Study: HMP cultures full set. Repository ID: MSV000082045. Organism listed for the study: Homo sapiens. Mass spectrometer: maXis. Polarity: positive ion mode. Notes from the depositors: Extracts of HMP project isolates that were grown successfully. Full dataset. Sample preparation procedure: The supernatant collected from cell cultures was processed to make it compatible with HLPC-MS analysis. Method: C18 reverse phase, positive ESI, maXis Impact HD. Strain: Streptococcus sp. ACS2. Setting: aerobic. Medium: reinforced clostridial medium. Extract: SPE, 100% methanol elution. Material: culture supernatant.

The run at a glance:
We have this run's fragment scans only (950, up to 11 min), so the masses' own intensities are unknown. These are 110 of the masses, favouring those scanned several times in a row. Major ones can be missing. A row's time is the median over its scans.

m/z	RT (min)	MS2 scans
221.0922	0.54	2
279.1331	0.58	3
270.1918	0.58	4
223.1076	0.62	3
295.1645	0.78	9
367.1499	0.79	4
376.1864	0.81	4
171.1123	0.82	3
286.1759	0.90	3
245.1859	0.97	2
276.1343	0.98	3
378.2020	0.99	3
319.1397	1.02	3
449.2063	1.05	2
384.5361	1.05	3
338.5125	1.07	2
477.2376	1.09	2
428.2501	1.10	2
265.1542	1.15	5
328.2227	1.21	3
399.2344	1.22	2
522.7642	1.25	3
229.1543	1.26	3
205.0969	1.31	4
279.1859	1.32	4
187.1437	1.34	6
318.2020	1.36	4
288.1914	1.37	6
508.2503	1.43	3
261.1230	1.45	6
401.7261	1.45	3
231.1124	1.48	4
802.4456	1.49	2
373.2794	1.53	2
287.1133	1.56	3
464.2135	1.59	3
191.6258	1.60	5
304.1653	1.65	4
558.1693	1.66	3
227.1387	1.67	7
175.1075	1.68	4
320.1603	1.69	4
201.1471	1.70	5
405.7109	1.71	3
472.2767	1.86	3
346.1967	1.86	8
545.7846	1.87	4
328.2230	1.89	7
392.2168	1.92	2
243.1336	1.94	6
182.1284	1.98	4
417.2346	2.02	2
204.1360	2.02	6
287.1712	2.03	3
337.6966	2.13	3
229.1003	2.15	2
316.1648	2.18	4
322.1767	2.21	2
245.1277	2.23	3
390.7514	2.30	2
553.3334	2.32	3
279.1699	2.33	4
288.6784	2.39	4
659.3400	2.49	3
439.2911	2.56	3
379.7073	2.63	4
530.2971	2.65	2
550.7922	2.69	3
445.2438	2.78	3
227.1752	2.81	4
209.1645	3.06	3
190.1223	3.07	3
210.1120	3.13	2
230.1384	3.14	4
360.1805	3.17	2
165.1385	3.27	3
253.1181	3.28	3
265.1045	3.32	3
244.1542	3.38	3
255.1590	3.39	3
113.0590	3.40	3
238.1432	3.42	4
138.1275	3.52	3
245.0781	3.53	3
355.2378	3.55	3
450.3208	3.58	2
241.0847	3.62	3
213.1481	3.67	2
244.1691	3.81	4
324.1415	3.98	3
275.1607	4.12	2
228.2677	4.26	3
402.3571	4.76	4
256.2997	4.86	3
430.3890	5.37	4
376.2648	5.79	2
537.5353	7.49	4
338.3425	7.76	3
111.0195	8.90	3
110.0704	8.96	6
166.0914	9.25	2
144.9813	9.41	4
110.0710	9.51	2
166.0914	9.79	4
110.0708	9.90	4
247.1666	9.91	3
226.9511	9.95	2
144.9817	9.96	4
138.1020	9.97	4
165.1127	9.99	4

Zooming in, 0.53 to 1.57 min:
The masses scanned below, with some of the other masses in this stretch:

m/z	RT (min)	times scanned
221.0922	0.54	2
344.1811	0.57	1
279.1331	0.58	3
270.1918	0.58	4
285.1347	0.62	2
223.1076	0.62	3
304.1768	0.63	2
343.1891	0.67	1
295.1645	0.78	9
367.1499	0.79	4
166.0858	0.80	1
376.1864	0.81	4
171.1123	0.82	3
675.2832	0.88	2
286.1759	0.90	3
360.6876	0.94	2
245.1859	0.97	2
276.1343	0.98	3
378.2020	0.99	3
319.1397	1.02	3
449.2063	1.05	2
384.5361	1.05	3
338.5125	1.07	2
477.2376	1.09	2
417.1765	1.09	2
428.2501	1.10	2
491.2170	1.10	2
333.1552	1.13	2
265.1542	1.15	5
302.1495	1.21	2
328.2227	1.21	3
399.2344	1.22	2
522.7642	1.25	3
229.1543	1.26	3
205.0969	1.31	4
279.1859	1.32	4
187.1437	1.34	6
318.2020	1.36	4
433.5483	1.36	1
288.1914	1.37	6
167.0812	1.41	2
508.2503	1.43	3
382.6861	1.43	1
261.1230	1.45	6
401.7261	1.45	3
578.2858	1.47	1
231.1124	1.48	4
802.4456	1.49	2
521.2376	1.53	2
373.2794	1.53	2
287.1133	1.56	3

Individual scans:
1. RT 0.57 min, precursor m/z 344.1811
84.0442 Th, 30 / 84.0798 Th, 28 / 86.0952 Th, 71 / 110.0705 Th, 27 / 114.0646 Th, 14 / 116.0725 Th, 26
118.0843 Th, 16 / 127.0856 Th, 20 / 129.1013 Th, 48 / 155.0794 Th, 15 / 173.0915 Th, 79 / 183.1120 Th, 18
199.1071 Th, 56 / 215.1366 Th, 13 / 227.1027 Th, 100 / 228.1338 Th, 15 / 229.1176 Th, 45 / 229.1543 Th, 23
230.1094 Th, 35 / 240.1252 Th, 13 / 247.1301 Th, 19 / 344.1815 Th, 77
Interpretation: Ion C15H26N3O6+, likely [M+H]+ of C15H25N3O6; structure open.

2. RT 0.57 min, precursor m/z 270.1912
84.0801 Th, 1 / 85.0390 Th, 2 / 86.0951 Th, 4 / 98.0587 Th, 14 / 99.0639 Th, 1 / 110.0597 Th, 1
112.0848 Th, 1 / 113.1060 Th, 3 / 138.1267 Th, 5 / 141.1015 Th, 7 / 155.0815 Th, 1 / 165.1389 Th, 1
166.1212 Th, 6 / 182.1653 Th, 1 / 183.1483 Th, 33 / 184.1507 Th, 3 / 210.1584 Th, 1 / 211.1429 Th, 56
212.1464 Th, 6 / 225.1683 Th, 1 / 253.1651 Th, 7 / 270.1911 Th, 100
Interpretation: Ion C12H24N5O2+, likely [M+H]+ of C12H23N5O2; structure open.
Ranked candidates for C12H23N5O2 [M+H]+:
  cyclo(L-Leu-Arg), CC(C)CC1NC(=O)C(CCCNC(=N)N)NC1=O (0.44)
  CCC(C)C1NC(=O)C(CCCNC(=N)N)NC1=O (in silico) (0.07)
  none of these (0.49)

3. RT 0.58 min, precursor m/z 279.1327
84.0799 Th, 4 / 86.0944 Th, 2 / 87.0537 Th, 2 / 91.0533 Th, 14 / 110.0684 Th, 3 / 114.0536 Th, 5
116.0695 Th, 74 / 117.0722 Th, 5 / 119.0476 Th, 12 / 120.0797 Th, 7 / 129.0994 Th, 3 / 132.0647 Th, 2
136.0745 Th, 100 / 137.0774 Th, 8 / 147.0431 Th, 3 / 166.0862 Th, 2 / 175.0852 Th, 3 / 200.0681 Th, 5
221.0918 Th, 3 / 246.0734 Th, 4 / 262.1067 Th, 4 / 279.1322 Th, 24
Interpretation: Neutral formula C14H18N2O4 ([M+H]+); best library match tyrosyl-proline, SMILES C(c1ccc(O)cc1)C(N)C(=O)N1CCCC1C(=O)O.

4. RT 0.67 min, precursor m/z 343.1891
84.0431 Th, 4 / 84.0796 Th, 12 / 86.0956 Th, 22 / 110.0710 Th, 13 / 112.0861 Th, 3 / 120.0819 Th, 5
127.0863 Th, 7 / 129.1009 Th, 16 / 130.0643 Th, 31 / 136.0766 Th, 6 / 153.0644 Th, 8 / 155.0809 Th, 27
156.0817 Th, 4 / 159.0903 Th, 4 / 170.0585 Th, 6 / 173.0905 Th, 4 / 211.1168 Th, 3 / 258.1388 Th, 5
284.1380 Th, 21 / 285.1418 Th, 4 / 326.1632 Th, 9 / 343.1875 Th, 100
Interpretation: Low-mass fragments fit 159.0903 C10H11N2+, 130.0643 C9H8N+, 86.0956 C5H12N+, 84.0796 C5H10N+.

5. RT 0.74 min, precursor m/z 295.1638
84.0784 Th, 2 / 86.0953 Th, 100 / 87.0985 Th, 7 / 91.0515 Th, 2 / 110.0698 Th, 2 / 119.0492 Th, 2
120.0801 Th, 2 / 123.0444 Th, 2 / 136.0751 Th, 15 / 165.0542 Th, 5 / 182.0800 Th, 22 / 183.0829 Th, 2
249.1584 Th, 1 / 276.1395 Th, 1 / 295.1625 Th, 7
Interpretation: Tentatively H-Leu-Tyr-OH, CC(C)CC(N)C(=O)NC(Cc1ccc(O)cc1)C(=O)O or a related isomer (C15H22N2O4, [M+H]+). Class: Carboxylic acids and derivatives.

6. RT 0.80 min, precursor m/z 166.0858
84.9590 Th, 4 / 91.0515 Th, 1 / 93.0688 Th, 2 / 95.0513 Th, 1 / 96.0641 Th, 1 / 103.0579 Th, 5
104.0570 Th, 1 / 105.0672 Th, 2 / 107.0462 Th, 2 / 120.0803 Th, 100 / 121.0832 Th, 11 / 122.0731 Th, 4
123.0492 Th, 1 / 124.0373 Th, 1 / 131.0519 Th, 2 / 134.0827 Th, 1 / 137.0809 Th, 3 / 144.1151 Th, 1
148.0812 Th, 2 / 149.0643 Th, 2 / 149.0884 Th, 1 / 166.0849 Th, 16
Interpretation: Composition C9H12NO2+; not identified further. A better scan would help confirm this.

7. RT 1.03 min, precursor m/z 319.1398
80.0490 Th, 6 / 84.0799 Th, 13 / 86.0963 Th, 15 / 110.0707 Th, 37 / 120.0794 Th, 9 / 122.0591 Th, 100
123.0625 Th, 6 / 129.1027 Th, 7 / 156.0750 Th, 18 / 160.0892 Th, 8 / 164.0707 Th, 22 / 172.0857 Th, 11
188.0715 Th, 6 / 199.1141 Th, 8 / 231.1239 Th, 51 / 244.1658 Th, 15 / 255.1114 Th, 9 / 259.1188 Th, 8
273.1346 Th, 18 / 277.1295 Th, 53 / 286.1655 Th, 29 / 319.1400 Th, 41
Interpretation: Ion C15H19N4O4+, likely [M+H]+ of C15H18N4O4; structure open.
Ranked candidates for C15H18N4O4 [M+H]+:
  CC(=O)c1cccn1CCC(=O)NC(Cc1cnc[nH]1)C(=O)O (in silico) (0.17)
  none of these (0.83)

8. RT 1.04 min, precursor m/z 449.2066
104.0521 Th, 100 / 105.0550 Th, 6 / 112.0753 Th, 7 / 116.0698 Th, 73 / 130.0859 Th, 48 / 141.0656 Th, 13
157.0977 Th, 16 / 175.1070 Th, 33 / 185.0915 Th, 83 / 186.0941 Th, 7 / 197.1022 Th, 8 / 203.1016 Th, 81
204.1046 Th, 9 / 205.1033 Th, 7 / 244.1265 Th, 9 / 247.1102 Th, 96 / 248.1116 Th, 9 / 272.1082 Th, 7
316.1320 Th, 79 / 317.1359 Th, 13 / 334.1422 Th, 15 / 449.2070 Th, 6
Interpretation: Tentatively CSCCC(NC(=O)C(NC(=O)C(N)C(C)O)C(C)O)C(=O)N1CCCC1C(=O)O or a related isomer (C18H32N4O7S, [M+H]+). Class: Carboxylic acids and derivatives.

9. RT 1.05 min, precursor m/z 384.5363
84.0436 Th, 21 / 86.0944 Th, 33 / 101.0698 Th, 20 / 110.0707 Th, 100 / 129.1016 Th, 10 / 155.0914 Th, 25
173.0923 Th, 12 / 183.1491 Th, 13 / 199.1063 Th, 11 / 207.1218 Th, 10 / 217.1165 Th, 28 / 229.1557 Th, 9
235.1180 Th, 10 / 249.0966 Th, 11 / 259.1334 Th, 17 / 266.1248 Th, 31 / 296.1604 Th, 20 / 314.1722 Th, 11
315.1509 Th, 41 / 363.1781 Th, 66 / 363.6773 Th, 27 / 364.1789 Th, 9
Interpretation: Low-mass fragments fit 101.0698 C4H9N2O+, 84.0436 C4H6NO+.

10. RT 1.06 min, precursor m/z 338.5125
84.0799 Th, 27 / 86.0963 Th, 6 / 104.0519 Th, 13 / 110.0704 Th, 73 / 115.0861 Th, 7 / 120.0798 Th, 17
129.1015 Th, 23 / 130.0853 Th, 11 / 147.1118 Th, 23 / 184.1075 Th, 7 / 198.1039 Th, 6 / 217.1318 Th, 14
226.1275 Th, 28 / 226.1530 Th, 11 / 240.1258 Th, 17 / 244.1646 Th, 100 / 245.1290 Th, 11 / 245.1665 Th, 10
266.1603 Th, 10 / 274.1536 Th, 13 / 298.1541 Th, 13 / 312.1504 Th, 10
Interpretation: Low-mass fragments fit 115.0861 C5H11N2O+, 86.0963 C5H12N+, 84.0799 C5H10N+.

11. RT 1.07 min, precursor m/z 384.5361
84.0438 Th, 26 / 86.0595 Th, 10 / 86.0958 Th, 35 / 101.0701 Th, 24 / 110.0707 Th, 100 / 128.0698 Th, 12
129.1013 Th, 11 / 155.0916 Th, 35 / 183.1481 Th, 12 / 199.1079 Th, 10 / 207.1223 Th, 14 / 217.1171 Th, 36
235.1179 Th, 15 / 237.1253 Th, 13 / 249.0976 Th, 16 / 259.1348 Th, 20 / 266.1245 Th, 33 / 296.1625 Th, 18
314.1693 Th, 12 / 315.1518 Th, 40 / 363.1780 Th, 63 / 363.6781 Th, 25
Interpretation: Low-mass fragments fit 101.0701 C4H9N2O+, 86.0958 C5H12N+, 86.0595 C4H8NO+, 84.0438 C4H6NO+.

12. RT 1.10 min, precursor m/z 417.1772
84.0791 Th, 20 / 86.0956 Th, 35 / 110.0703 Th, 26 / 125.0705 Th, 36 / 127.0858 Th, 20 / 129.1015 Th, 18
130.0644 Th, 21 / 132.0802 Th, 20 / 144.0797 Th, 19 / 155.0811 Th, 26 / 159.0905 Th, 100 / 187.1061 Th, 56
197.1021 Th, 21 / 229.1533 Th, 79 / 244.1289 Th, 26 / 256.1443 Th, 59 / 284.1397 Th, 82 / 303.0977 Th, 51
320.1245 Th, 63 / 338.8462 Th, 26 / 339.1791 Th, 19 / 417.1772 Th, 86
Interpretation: Tentatively O=C(O)CC(NC(=O)C(Cc1c[nH]c2ccccc12)NC(=O)C1CCCN1)C(=O)O or a related isomer (C20H24N4O6, [M+H]+).

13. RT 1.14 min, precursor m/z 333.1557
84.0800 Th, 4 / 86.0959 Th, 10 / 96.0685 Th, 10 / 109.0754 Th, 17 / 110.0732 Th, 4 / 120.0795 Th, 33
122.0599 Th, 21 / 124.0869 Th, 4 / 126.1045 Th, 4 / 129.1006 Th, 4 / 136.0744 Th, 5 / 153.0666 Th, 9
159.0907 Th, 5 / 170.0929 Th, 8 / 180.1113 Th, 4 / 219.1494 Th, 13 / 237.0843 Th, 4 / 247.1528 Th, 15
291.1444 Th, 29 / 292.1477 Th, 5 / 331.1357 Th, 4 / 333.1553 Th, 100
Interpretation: Tentative composition C16H21N4O4+. A better scan would help confirm this.

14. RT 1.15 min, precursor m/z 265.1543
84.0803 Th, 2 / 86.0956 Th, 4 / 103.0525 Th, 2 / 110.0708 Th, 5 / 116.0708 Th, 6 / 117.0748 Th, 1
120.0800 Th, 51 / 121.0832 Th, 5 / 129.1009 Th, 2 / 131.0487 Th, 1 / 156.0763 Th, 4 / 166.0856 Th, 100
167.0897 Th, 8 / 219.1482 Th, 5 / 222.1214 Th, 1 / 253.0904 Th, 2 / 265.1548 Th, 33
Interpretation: Tentatively 2-(5-aminopentanoylamino)-3-phenylpropanoic acid, NCCCCC(=O)NC(Cc1ccccc1)C(=O)O or a related isomer (C14H20N2O3, [M+H]+). Class: Carboxylic acids and derivatives.
Ranked candidates for C14H20N2O3 [M+H]+:
  2-(5-aminopentanoylamino)-3-phenylpropanoic acid, NCCCCC(=O)NC(Cc1ccccc1)C(=O)O (0.24)
  2-(4-aminopentanoylamino)-3-phenylpropanoic acid, CC(N)CCC(=O)NC(Cc1ccccc1)C(=O)O (0.11)
  2-[(4-amino-2-methylbutanoyl)amino]-3-phenylpropanoic acid, CC(CCN)C(=O)NC(Cc1ccccc1)C(=O)O (0.04)
  none of these (0.61)

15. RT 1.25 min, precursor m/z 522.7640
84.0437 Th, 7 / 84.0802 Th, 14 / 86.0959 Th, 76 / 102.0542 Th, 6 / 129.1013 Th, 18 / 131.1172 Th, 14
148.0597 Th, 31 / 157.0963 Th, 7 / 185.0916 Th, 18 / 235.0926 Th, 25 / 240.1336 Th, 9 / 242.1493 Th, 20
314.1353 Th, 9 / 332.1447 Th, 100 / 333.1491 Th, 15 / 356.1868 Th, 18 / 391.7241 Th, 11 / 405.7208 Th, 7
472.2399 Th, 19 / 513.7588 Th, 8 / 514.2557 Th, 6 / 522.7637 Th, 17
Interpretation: Low-mass fragments fit 102.0542 C4H8NO2+, 86.0959 C5H12N+, 84.0802 C5H10N+, 84.0437 C4H6NO+.

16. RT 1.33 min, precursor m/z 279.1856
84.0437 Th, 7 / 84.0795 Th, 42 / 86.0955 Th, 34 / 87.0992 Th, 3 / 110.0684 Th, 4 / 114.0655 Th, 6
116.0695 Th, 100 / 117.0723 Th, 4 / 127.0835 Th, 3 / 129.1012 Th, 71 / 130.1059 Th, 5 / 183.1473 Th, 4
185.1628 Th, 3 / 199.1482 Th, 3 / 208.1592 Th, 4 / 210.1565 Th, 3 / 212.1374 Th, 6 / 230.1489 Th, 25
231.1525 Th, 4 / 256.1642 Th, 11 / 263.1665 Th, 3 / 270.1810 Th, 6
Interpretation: Low-mass fragments fit 116.0695 C5H10NO2+, 86.0955 C5H12N+, 84.0795 C5H10N+.

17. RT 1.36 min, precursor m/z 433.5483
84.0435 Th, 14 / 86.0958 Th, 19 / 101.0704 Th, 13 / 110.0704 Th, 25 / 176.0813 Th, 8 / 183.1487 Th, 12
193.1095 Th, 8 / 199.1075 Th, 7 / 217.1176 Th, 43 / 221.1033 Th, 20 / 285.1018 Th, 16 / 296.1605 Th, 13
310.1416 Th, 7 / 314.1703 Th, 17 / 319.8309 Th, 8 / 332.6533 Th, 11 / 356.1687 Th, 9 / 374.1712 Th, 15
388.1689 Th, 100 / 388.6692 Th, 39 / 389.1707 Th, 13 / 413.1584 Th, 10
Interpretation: Low-mass fragments fit 101.0704 C4H9N2O+, 86.0958 C5H12N+, 84.0435 C4H6NO+.

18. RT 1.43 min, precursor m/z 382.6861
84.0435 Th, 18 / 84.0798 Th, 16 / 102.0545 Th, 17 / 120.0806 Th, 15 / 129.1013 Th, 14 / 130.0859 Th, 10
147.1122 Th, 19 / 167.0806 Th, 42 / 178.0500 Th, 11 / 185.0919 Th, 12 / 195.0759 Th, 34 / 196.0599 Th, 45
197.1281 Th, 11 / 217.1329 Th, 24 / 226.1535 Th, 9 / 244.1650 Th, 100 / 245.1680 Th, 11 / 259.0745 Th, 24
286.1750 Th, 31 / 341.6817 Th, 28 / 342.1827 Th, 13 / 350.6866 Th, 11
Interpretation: Low-mass fragments fit 102.0545 C4H8NO2+, 84.0798 C5H10N+, 84.0435 C4H6NO+.

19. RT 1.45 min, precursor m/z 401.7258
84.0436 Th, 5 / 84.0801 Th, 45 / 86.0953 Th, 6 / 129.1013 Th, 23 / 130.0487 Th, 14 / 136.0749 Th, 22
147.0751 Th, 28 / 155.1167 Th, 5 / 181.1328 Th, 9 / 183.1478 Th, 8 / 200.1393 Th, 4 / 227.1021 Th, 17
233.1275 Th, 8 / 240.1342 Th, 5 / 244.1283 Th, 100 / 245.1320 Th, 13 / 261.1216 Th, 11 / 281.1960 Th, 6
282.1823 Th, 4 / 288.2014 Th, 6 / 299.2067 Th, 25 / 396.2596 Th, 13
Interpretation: Low-mass fragments fit 147.0751 C5H11N2O3+, 130.0487 C5H8NO3+, 86.0953 C5H12N+, 84.0801 C5H10N+, 84.0436 C4H6NO+.

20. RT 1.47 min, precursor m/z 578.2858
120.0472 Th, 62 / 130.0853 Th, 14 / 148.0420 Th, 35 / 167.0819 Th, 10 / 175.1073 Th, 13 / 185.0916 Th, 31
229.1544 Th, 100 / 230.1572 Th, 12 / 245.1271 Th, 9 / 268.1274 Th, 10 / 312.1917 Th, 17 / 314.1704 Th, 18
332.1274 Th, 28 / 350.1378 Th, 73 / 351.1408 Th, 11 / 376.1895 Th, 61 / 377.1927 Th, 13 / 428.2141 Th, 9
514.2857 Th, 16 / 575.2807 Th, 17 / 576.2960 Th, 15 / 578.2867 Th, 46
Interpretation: Ion C24H44N5O9S+, likely [M+H]+ of C24H43N5O9S; structure open.
Ranked candidates for C24H43N5O9S [M+H]+:
  CC(C)CC(NC(=O)C1CCCN1C(=O)C(CCS(C)=O)NC(=O)C(NC(=O)C(N)C(C)O)C(C)O)C(=O)O (in silico) (0.07)
  CCC(C)C(NC(=O)C1CCCN1C(=O)C(CCS(C)=O)NC(=O)C(NC(=O)C(N)C(C)O)C(C)O)C(=O)O (in silico) (0.03)
  none of these (0.90)

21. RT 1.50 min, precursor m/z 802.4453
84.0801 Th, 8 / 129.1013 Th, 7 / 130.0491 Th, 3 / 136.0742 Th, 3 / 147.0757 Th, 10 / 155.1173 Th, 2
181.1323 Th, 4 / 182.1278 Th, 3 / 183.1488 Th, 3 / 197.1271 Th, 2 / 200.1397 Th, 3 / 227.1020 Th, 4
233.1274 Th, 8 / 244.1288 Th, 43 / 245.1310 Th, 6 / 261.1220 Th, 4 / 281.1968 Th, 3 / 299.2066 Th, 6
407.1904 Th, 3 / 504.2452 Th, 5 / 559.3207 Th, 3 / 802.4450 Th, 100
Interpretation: Tentatively CC(NC(=O)C(N)CCCCN)C(=O)NC(C(=O)N1CCCC1C(=O)NC(Cc1ccc(O)cc1)C(=O)N1CCCC1C(=O)NC(CCC(N)=O)C(=O)O)C(C)C or a related isomer (C38H59N9O10, [M+H]+).

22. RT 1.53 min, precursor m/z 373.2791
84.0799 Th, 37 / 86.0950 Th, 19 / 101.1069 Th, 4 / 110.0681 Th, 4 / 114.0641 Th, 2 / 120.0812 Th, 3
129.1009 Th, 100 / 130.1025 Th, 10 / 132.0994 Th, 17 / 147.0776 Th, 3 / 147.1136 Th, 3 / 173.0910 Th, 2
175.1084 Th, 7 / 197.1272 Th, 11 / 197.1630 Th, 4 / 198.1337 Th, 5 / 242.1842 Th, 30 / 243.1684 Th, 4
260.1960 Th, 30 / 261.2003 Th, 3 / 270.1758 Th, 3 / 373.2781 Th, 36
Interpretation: Tentatively Lys-Ile-Leu, CCC(C)C(NC(=O)C(N)CCCCN)C(=O)NC(CC(C)C)C(=O)O or a related isomer (C18H36N4O4, [M+H]+).

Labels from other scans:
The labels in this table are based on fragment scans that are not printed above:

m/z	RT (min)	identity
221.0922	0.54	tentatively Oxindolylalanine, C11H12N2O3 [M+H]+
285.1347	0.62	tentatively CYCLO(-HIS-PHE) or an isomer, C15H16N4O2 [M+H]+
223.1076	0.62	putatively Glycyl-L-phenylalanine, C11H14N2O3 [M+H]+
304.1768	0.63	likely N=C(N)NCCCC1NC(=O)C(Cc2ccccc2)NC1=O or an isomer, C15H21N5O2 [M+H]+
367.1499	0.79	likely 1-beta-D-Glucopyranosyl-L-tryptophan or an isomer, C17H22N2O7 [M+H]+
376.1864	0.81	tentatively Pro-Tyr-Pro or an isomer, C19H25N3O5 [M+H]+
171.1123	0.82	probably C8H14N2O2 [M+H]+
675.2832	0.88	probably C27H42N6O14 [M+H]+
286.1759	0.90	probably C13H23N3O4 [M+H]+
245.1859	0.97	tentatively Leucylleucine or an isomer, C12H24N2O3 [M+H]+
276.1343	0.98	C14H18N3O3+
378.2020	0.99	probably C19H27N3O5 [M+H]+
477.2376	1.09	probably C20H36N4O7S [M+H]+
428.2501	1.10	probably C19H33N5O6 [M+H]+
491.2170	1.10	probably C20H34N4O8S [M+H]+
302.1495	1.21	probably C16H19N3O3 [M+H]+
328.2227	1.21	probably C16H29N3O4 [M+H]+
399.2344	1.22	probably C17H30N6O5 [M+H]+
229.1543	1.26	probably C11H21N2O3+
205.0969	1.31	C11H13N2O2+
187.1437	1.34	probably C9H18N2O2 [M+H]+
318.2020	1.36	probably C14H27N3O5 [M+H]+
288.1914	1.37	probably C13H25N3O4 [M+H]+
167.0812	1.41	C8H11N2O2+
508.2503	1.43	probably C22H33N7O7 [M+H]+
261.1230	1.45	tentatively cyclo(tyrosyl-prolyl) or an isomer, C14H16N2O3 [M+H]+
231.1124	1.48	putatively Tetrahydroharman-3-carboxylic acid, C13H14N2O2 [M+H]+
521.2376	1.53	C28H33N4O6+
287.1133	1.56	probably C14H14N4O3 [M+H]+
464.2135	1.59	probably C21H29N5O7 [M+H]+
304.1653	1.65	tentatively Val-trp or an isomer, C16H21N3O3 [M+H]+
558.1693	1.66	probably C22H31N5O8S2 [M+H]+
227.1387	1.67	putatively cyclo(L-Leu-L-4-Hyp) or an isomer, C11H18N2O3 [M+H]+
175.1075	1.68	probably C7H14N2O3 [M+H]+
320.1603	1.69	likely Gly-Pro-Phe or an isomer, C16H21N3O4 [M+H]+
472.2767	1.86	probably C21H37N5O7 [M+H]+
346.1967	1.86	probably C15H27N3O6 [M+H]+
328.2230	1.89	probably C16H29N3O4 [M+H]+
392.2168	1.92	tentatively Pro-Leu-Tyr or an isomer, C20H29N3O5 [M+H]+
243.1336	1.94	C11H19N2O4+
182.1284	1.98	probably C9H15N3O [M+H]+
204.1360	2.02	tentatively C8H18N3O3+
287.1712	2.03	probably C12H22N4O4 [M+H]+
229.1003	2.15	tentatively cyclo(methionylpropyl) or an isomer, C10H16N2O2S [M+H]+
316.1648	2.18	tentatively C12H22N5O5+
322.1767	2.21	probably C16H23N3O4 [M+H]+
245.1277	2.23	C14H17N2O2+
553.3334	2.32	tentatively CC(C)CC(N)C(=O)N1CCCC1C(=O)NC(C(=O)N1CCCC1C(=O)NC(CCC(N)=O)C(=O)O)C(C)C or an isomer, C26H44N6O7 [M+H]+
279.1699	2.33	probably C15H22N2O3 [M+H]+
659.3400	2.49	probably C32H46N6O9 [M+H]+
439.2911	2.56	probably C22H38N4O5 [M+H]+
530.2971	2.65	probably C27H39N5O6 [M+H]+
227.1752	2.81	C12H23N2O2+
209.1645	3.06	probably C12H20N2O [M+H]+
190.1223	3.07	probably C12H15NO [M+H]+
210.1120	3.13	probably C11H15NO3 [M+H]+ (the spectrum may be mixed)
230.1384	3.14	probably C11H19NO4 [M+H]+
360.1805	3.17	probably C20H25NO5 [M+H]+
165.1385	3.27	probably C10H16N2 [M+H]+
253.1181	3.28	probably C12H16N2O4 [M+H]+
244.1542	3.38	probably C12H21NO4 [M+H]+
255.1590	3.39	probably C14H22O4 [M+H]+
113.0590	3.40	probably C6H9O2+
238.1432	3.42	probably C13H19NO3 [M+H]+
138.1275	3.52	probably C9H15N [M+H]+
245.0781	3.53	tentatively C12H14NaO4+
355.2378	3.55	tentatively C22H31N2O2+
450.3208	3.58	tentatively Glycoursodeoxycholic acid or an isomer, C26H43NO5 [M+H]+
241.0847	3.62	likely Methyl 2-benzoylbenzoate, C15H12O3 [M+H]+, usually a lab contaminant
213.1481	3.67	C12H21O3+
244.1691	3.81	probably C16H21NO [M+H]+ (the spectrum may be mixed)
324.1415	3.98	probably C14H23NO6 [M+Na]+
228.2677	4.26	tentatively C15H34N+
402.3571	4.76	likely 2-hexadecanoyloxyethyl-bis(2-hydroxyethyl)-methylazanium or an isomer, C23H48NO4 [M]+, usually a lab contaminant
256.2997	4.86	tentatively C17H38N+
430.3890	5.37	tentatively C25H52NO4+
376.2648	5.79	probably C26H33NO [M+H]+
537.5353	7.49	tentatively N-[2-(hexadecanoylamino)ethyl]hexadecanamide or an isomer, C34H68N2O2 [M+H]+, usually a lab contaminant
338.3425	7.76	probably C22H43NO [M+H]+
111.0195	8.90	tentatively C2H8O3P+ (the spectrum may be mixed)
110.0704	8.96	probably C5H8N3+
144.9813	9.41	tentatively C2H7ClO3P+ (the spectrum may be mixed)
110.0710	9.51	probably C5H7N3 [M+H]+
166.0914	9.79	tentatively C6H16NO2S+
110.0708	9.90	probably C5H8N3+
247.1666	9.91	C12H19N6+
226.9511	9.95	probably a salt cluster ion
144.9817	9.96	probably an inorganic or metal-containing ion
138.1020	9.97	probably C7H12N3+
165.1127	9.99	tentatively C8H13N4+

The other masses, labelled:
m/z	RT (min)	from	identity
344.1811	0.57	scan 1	probably C15H25N3O6 [M+H]+
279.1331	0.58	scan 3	putatively tyrosyl-proline, C14H18N2O4 [M+H]+
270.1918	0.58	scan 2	probably C12H23N5O2 [M+H]+
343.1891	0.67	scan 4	not assigned
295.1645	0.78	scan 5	tentatively H-Leu-Tyr-OH or an isomer, C15H22N2O4 [M+H]+
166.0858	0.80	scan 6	probably C9H12NO2+
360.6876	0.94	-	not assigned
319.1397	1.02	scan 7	probably C15H18N4O4 [M+H]+
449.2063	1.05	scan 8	tentatively CSCCC(NC(=O)C(NC(=O)C(N)C(C)O)C(C)O)C(=O)N1CCCC1C(=O)O or an isomer, C18H32N4O7S [M+H]+
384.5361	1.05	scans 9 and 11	not assigned
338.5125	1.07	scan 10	not assigned
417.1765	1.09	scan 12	tentatively O=C(O)CC(NC(=O)C(Cc1c[nH]c2ccccc12)NC(=O)C1CCCN1)C(=O)O or an isomer, C20H24N4O6 [M+H]+
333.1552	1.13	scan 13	tentatively C16H21N4O4+
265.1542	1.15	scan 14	tentatively 2-(5-aminopentanoylamino)-3-phenylpropanoic acid or an isomer, C14H20N2O3 [M+H]+
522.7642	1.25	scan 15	not assigned
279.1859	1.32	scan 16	not assigned
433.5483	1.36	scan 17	not assigned
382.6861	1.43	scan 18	not assigned
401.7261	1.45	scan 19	not assigned
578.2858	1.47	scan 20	probably C24H43N5O9S [M+H]+
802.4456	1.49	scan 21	tentatively CC(NC(=O)C(N)CCCCN)C(=O)NC(C(=O)N1CCCC1C(=O)NC(Cc1ccc(O)cc1)C(=O)N1CCCC1C(=O)NC(CCC(N)=O)C(=O)O)C(C)C or an isomer, C38H59N9O10 [M+H]+
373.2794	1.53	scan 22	tentatively Lys-Ile-Leu or an isomer, C18H36N4O4 [M+H]+
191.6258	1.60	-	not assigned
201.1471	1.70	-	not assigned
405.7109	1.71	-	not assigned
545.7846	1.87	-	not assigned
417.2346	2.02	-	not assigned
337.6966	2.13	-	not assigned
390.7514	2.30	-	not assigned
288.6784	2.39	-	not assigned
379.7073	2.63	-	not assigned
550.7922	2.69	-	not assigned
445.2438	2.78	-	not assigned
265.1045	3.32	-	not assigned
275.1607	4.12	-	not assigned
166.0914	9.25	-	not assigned